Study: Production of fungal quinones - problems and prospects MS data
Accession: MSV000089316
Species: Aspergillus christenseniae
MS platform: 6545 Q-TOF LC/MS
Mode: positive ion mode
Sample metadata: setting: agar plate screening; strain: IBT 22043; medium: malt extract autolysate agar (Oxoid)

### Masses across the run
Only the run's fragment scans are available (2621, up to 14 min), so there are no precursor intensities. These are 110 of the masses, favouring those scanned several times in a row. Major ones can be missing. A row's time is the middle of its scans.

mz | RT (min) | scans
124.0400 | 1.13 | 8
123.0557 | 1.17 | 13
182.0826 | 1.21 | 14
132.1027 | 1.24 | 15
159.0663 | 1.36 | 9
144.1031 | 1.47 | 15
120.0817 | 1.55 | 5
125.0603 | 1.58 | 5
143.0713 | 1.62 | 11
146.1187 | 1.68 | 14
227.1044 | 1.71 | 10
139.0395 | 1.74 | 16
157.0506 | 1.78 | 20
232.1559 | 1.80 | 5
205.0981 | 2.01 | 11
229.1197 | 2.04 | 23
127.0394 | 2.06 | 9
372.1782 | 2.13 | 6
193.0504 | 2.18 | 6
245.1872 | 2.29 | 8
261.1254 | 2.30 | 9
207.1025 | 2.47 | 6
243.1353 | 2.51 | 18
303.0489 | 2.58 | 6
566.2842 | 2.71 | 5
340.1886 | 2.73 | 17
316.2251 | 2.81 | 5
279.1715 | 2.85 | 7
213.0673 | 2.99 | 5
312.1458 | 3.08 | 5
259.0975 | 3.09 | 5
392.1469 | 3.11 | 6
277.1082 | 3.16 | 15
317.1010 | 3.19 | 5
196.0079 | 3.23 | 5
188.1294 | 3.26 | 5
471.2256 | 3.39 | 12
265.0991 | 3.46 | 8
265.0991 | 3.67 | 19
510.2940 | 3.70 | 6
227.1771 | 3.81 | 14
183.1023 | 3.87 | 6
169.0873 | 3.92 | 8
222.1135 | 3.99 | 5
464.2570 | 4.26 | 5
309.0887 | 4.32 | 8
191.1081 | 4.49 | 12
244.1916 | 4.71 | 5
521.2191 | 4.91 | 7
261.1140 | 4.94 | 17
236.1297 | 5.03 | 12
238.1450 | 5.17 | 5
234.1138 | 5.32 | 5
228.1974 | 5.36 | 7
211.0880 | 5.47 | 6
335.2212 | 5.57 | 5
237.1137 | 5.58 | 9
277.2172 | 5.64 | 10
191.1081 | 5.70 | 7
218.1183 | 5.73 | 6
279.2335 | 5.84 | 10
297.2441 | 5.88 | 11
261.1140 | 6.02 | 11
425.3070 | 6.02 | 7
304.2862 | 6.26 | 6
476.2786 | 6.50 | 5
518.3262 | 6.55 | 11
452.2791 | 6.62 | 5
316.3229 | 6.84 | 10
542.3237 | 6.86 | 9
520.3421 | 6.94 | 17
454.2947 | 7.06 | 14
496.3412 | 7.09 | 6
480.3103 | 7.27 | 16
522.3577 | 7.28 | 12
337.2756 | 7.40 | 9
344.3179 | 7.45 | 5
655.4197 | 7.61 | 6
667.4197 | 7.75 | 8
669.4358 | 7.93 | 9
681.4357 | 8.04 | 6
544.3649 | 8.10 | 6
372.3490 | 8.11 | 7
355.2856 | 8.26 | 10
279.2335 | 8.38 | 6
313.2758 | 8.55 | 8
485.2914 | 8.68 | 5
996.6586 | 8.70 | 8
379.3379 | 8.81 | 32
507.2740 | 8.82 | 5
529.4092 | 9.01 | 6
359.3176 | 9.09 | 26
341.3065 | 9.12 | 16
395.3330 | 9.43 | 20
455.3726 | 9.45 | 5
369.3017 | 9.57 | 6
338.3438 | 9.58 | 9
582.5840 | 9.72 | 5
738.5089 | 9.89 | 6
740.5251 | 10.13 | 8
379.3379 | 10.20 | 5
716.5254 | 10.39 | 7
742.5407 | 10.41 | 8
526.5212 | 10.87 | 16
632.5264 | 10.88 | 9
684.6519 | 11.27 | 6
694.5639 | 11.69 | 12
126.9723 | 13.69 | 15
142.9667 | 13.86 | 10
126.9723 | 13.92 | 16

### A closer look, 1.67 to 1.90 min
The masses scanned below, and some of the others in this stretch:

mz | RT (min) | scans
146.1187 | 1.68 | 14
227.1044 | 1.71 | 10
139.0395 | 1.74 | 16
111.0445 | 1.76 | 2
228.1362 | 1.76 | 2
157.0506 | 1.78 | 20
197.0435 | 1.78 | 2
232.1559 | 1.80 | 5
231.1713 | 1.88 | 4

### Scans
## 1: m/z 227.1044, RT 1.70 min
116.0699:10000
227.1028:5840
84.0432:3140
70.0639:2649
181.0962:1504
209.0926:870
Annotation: PyroGlu-Pro, C10H14N2O4, [M+H]+, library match (level 2). SMILES O=C1CCC(C(=O)N2CCCC2C(=O)O)N1. Compound class: Organic acids and derivatives / Carboxylic acids and derivatives.
Peak formulas, by exact mass:
  227.1028 C10H15N2O4+ (precursor)
  181.0962 C9H13N2O2+
  116.0699 C5H10NO2+
  84.0432 C4H6NO+ (piece *C1CCC(=O)N1)
  70.0639 C4H8N+ pyrrolinium (proline/pyrrolidine immonium)

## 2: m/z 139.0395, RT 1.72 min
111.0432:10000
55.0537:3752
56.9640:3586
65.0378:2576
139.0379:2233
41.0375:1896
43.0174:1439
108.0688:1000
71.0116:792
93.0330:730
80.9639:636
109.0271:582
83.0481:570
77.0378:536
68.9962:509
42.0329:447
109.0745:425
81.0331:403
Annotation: C7H7O3+; most likely C7H6O3 as [M+H]+. No structure assigned. Confidence 0.71.
Possible structures for C7H6O3 [M+H]+ (probability):
  6-methyl-4-oxopyran-2-carbaldehyde, Cc1cc(=O)cc(C=O)o1 0.15
  3-methyl-4-oxopyran-2-carbaldehyde, Cc1c(C=O)occc1=O 0.11
  5-methyl-4-oxopyran-2-carbaldehyde, Cc1coc(C=O)cc1=O 0.08
  none of these 0.66
Peak formulas, by exact mass:
  139.0379 C7H7O3+ (precursor)
  111.0432 C6H7O2+
  109.0271 C6H5O2+
  93.0330 C6H5O+
  83.0481 C5H7O+
  81.0331 C5H5O+
  77.0378 C6H5+
  71.0116 C3H3O2+
  68.9962 C3HO2+
  65.0378 C5H5+
  55.0537 C4H7+
  43.0174 C2H3O+
  41.0375 C3H5+

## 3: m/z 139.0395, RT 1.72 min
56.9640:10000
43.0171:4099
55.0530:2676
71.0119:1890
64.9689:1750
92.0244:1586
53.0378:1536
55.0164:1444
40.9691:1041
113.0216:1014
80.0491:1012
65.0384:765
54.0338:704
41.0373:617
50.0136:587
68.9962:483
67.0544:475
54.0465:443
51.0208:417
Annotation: The ion is C7H7O3+.

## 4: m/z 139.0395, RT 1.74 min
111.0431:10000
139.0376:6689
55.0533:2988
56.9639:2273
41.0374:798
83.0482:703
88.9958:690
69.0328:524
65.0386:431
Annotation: The ion is C7H7O3+. Confidence 1.00.
Peak formulas, by exact mass:
  139.0376 C7H7O3+ (precursor)
  111.0431 C6H7O2+
  83.0482 C5H7O+
  69.0328 C4H5O+
  65.0386 C5H5+
  55.0533 C4H7+
  41.0374 C3H5+

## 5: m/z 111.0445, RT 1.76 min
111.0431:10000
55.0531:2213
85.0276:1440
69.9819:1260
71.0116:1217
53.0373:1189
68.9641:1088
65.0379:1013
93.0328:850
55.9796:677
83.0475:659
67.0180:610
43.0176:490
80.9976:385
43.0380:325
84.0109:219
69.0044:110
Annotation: The ion is C6H7O2+. Confidence 0.98.
Peak formulas, by exact mass:
  111.0431 C6H7O2+ (precursor)
  93.0328 C6H5O+
  85.0276 C4H5O2+
  83.0475 C5H7O+
  71.0116 C3H3O2+
  67.0180 C4H3O+
  65.0379 C5H5+
  55.0531 C4H7+
  53.0373 C4H5+
  43.0176 C2H3O+

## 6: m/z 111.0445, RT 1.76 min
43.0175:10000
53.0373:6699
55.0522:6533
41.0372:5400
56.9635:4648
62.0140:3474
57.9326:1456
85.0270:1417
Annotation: C6H7O2+; most likely C6H6O2 as [M+H]+. No structure assigned. Confidence 0.79.
Possible structures for C6H6O2 [M+H]+ (probability):
  5-Methylfurfural, Cc1ccc(C=O)o1 0.15
  none of these 0.85
Peak formulas, by exact mass:
  85.0270 C4H5O2+
  53.0373 C4H5+
  43.0175 C2H3O+

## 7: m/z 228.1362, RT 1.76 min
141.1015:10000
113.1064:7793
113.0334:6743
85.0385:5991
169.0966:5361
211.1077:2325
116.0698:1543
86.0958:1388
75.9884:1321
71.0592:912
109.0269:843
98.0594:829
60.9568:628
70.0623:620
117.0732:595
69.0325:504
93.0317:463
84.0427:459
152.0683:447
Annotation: C10H18N3O3+; most likely C10H17N3O3 as [M+H]+. No structure assigned. Confidence 0.85. Class: Carboxylic acids and derivatives.
Possible structures for C10H17N3O3 [M+H]+ (probability):
  Cordycedipeptide A, CCC(C)C1NC(=O)C(CC(N)=O)NC1=O 0.39
  CC(C)CC1NC(=O)C(CC(N)=O)NC1=O 0.20
  none of these 0.41
Peak formulas, by exact mass:
  169.0966 C8H13N2O2+
  141.1015 C7H13N2O+
  116.0698 C5H10NO2+
  113.1064 C6H13N2+
  113.0334 C4H5N2O2+
  109.0269 C6H5O2+
  98.0594 C5H8NO+
  86.0958 C5H12N+
  85.0385 C3H5N2O+
  71.0592 C3H7N2+
  69.0325 C4H5O+

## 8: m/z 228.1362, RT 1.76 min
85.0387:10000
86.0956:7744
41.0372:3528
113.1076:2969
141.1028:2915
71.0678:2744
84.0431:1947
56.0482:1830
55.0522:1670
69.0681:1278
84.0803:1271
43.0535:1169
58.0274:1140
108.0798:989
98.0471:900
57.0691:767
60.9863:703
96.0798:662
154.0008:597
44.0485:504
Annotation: Tentative composition C10H18N3O3+. Confidence 0.71. Class: Carboxylic acids and derivatives.
Possible structures for C10H17N3O3 [M+H]+ (probability):
  CC(C)CC1NC(=O)C(CC(N)=O)NC1=O 0.23
  Cordycedipeptide A, CCC(C)C1NC(=O)C(CC(N)=O)NC1=O 0.04
  N-[5-(2-methylpropyl)-3,6-dioxopiperazin-2-yl]acetamide, CC(=O)NC1NC(=O)C(CC(C)C)NC1=O 0.03
  none of these 0.70
Peak formulas, by exact mass:
  108.0798 C7H10N+
  96.0798 C6H10N+
  86.0956 C5H12N+
  85.0387 C3H5N2O+
  84.0803 C5H10N+
  84.0431 C4H6NO+
  58.0274 C2H4NO+
  57.0691 C4H9+
  56.0482 C3H6N+
  44.0485 C2H6N+
  43.0535 C3H7+

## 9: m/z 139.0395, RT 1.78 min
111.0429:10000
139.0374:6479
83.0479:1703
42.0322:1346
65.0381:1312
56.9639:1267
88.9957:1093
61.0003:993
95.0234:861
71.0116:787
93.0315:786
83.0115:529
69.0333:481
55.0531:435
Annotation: C7H7O3+; most likely C7H6O3 as [M+H]+. No structure assigned. This scan alone may not settle the call. Confidence 0.76.
Possible structures for C7H6O3 [M+H]+ (probability):
  3,4-Dihydroxybenzaldehyde, O=Cc1ccc(O)c(O)c1 0.15
  2,5-Dihydroxybenzaldehyde, O=Cc1cc(O)ccc1O 0.09
  2,4-Dihydroxybenzaldehyde, O=Cc1ccc(O)cc1O 0.04
  none of these 0.72
Peak formulas, by exact mass:
  139.0374 C7H7O3+ (precursor)
  111.0429 C6H7O2+
  83.0479 C5H7O+
  83.0115 C4H3O2+
  71.0116 C3H3O2+
  69.0333 C4H5O+
  65.0381 C5H5+
  55.0531 C4H7+

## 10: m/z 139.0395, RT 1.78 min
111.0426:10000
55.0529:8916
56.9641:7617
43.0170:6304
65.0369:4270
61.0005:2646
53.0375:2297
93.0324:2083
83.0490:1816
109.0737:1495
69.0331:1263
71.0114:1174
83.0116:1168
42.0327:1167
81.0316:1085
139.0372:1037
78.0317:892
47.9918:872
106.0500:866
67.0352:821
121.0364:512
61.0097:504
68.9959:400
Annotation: C7H7O3+; most likely C7H6O3 as [M+H]+. No structure assigned. Confidence 0.71.
Possible structures for C7H6O3 [M+H]+ (probability):
  6-methyl-4-oxopyran-2-carbaldehyde, Cc1cc(=O)cc(C=O)o1 0.15
  3-methyl-4-oxopyran-2-carbaldehyde, Cc1c(C=O)occc1=O 0.11
  5-methyl-4-oxopyran-2-carbaldehyde, Cc1coc(C=O)cc1=O 0.08
  none of these 0.66
Peak formulas, by exact mass:
  139.0372 C7H7O3+ (precursor)
  111.0426 C6H7O2+
  93.0324 C6H5O+
  83.0490 C5H7O+
  83.0116 C4H3O2+
  71.0114 C3H3O2+
  69.0331 C4H5O+
  68.9959 C3HO2+
  55.0529 C4H7+
  53.0375 C4H5+
  43.0170 C2H3O+

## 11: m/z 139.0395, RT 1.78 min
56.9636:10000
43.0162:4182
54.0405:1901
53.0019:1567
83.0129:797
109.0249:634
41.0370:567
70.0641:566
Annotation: Tentative composition C7H7O3+. Some main peaks are unassigned, so the spectrum may be mixed.

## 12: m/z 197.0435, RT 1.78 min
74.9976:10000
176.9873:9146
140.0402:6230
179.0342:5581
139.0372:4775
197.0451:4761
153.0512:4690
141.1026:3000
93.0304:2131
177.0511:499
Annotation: Tentative composition C7H10NaO5+. This scan alone may not settle the call. Some main peaks are unassigned, so the spectrum may be mixed.

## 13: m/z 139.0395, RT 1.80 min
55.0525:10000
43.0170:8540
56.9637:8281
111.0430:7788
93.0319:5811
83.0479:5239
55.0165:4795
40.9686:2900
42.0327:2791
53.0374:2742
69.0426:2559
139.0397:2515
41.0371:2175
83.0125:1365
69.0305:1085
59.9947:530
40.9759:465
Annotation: C7H7O3+; most likely C7H6O3 as [M+H]+. No structure assigned. This scan alone may not settle the call. Confidence 0.76.
Possible structures for C7H6O3 [M+H]+ (probability):
  3,4-Dihydroxybenzaldehyde, O=Cc1ccc(O)c(O)c1 0.15
  2,5-Dihydroxybenzaldehyde, O=Cc1cc(O)ccc1O 0.09
  2,4-Dihydroxybenzaldehyde, O=Cc1ccc(O)cc1O 0.04
  none of these 0.72
Peak formulas, by exact mass:
  111.0430 C6H7O2+
  93.0319 C6H5O+
  83.0479 C5H7O+
  83.0125 C4H3O2+
  55.0165 C3H3O+
  53.0374 C4H5+
  43.0170 C2H3O+

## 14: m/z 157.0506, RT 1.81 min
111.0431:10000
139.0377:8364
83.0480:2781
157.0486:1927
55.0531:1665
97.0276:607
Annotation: C7H9O4+; most likely C7H8O4 as [M+H]+. No structure assigned. Confidence 0.96.
Possible structures for C7H8O4 [M+H]+ (probability):
  2,5-bis(hydroxymethyl)pyran-4-one, O=c1cc(CO)occ1CO 0.08
  3-hydroxy-2-(hydroxymethyl)-6-methylpyran-4-one, Cc1cc(=O)c(O)c(CO)o1 0.04
  3-hydroxy-6-(hydroxymethyl)-2-methylpyran-4-one, Cc1oc(CO)cc(=O)c1O 0.04
  none of these 0.84
Peak formulas, by exact mass:
  157.0486 C7H9O4+ (precursor)
  139.0377 C7H7O3+
  111.0431 C6H7O2+
  97.0276 C5H5O2+
  83.0480 C5H7O+
  55.0531 C4H7+

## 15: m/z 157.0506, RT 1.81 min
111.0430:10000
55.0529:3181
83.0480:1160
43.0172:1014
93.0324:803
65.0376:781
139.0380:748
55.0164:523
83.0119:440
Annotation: C7H9O4+; most likely C7H8O4 as [M+H]+. No structure assigned. Confidence 0.99.
Possible structures for C7H8O4 [M+H]+ (probability):
  2,5-bis(hydroxymethyl)pyran-4-one, O=c1cc(CO)occ1CO 0.08
  3-hydroxy-2-(hydroxymethyl)-6-methylpyran-4-one, Cc1cc(=O)c(O)c(CO)o1 0.04
  3-hydroxy-6-(hydroxymethyl)-2-methylpyran-4-one, Cc1oc(CO)cc(=O)c1O 0.04
  none of these 0.84
Peak formulas, by exact mass:
  139.0380 C7H7O3+
  111.0430 C6H7O2+
  93.0324 C6H5O+
  83.0480 C5H7O+
  83.0119 C4H3O2+
  65.0376 C5H5+
  55.0529 C4H7+
  43.0172 C2H3O+

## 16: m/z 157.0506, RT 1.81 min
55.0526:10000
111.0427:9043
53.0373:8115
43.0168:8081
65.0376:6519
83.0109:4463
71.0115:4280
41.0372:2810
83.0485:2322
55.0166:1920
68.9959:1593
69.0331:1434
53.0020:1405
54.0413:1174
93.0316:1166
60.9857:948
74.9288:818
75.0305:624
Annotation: C7H9O4+; most likely C7H8O4 as [M+H]+. No structure assigned. Confidence 0.96.
Possible structures for C7H8O4 [M+H]+ (probability):
  2,5-bis(hydroxymethyl)pyran-4-one, O=c1cc(CO)occ1CO 0.08
  3-hydroxy-2-(hydroxymethyl)-6-methylpyran-4-one, Cc1cc(=O)c(O)c(CO)o1 0.04
  3-hydroxy-6-(hydroxymethyl)-2-methylpyran-4-one, Cc1oc(CO)cc(=O)c1O 0.04
  none of these 0.84
Peak formulas, by exact mass:
  111.0427 C6H7O2+
  83.0485 C5H7O+
  71.0115 C3H3O2+
  69.0331 C4H5O+
  68.9959 C3HO2+
  65.0376 C5H5+
  55.0166 C3H3O+
  53.0373 C4H5+
  53.0020 C3HO+
  43.0168 C2H3O+

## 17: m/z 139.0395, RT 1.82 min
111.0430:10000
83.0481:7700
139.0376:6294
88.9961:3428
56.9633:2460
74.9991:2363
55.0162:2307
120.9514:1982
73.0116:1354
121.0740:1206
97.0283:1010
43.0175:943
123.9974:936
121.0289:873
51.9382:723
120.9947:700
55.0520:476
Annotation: Elutes with scan 14, and together they fit one molecule, C7H8O4, as [M+H]+ there and [M+H-H2O]+ here. The ion is then C7H7O3+.
Possible structures for C7H6O3 [M+H]+ (probability):
  2,5-Dihydroxybenzaldehyde, O=Cc1cc(O)ccc1O 0.09
  6-methyl-3-oxabicyclo[3.2.0]hept-1(5)-ene-2,4-dione, CC1CC2=C1C(=O)OC2=O 0.07
  3-(5-oxo-2H-furan-3-yl)prop-2-enal, O=CC=CC1=CC(=O)OC1 0.04
  none of these 0.80
Peak formulas, by exact mass:
  139.0376 C7H7O3+ (precursor)
  111.0430 C6H7O2+
  97.0283 C5H5O2+
  83.0481 C5H7O+
  43.0175 C2H3O+

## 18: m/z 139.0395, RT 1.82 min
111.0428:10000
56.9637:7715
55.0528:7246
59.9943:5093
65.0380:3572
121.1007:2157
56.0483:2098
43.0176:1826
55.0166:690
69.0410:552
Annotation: Elutes with scan 14, and together they fit one molecule, C7H8O4, as [M+H]+ there and [M+H-H2O]+ here. The ion is then C7H7O3+.

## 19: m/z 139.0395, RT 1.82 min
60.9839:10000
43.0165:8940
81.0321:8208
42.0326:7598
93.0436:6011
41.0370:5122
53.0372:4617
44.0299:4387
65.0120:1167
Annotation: Comes out with scan 14, and the two masses fit one molecule, C7H8O4, as [M+H]+ there and [M+H-H2O]+ here. That would make the ion C7H7O3+.

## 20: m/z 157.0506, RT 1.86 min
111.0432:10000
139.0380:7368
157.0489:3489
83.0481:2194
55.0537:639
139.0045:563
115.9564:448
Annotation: C7H9O4+; most likely C7H8O4 as [M+H]+. No structure assigned. Confidence 0.96.
Peak formulas, by exact mass:
  157.0489 C7H9O4+ (precursor)
  139.0380 C7H7O3+
  111.0432 C6H7O2+
  83.0481 C5H7O+
  55.0537 C4H7+

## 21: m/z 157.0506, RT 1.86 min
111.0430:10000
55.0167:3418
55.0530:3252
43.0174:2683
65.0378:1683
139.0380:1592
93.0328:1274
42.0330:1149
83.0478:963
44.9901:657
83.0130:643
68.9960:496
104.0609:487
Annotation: C7H9O4+; most likely C7H8O4 as [M+H]+. No structure assigned. Confidence 0.98.
Possible structures for C7H8O4 [M+H]+ (probability):
  2,5-bis(hydroxymethyl)pyran-4-one, O=c1cc(CO)occ1CO 0.08
  3-hydroxy-2-(hydroxymethyl)-6-methylpyran-4-one, Cc1cc(=O)c(O)c(CO)o1 0.04
  3-hydroxy-6-(hydroxymethyl)-2-methylpyran-4-one, Cc1oc(CO)cc(=O)c1O 0.04
  none of these 0.84
Peak formulas, by exact mass:
  139.0380 C7H7O3+
  111.0430 C6H7O2+
  93.0328 C6H5O+
  83.0478 C5H7O+
  83.0130 C4H3O2+
  68.9960 C3HO2+
  65.0378 C5H5+
  55.0530 C4H7+
  55.0167 C3H3O+
  43.0174 C2H3O+

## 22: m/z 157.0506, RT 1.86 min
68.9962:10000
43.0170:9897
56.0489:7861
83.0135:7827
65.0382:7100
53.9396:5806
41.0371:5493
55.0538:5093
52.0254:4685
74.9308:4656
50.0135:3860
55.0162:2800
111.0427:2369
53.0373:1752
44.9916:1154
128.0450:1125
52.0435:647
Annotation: Tentative composition C7H9O4+.

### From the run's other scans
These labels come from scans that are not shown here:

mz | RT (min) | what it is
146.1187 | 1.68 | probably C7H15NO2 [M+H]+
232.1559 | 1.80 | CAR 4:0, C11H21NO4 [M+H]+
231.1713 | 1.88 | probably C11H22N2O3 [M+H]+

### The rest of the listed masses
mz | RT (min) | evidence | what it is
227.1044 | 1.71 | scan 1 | putatively PyroGlu-Pro, C10H14N2O4 [M+H]+
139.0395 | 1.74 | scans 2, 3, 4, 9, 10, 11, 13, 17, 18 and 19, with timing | probably [M+H-H2O]+ of the molecule that gives 157.0506 (C7H8O4)
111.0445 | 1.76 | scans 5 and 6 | probably C6H6O2 [M+H]+
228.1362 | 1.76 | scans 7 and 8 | probably C10H17N3O3 [M+H]+
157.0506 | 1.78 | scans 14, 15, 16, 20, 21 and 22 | probably C7H8O4 [M+H]+
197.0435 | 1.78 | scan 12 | tentatively C7H10NaO5+ (the spectrum may be mixed)

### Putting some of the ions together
- At 1.78 min, 2 masses probably come from one molecule, C7H8O4: 157.0506 [M+H]+ and 139.0395 [M+H-H2O]+.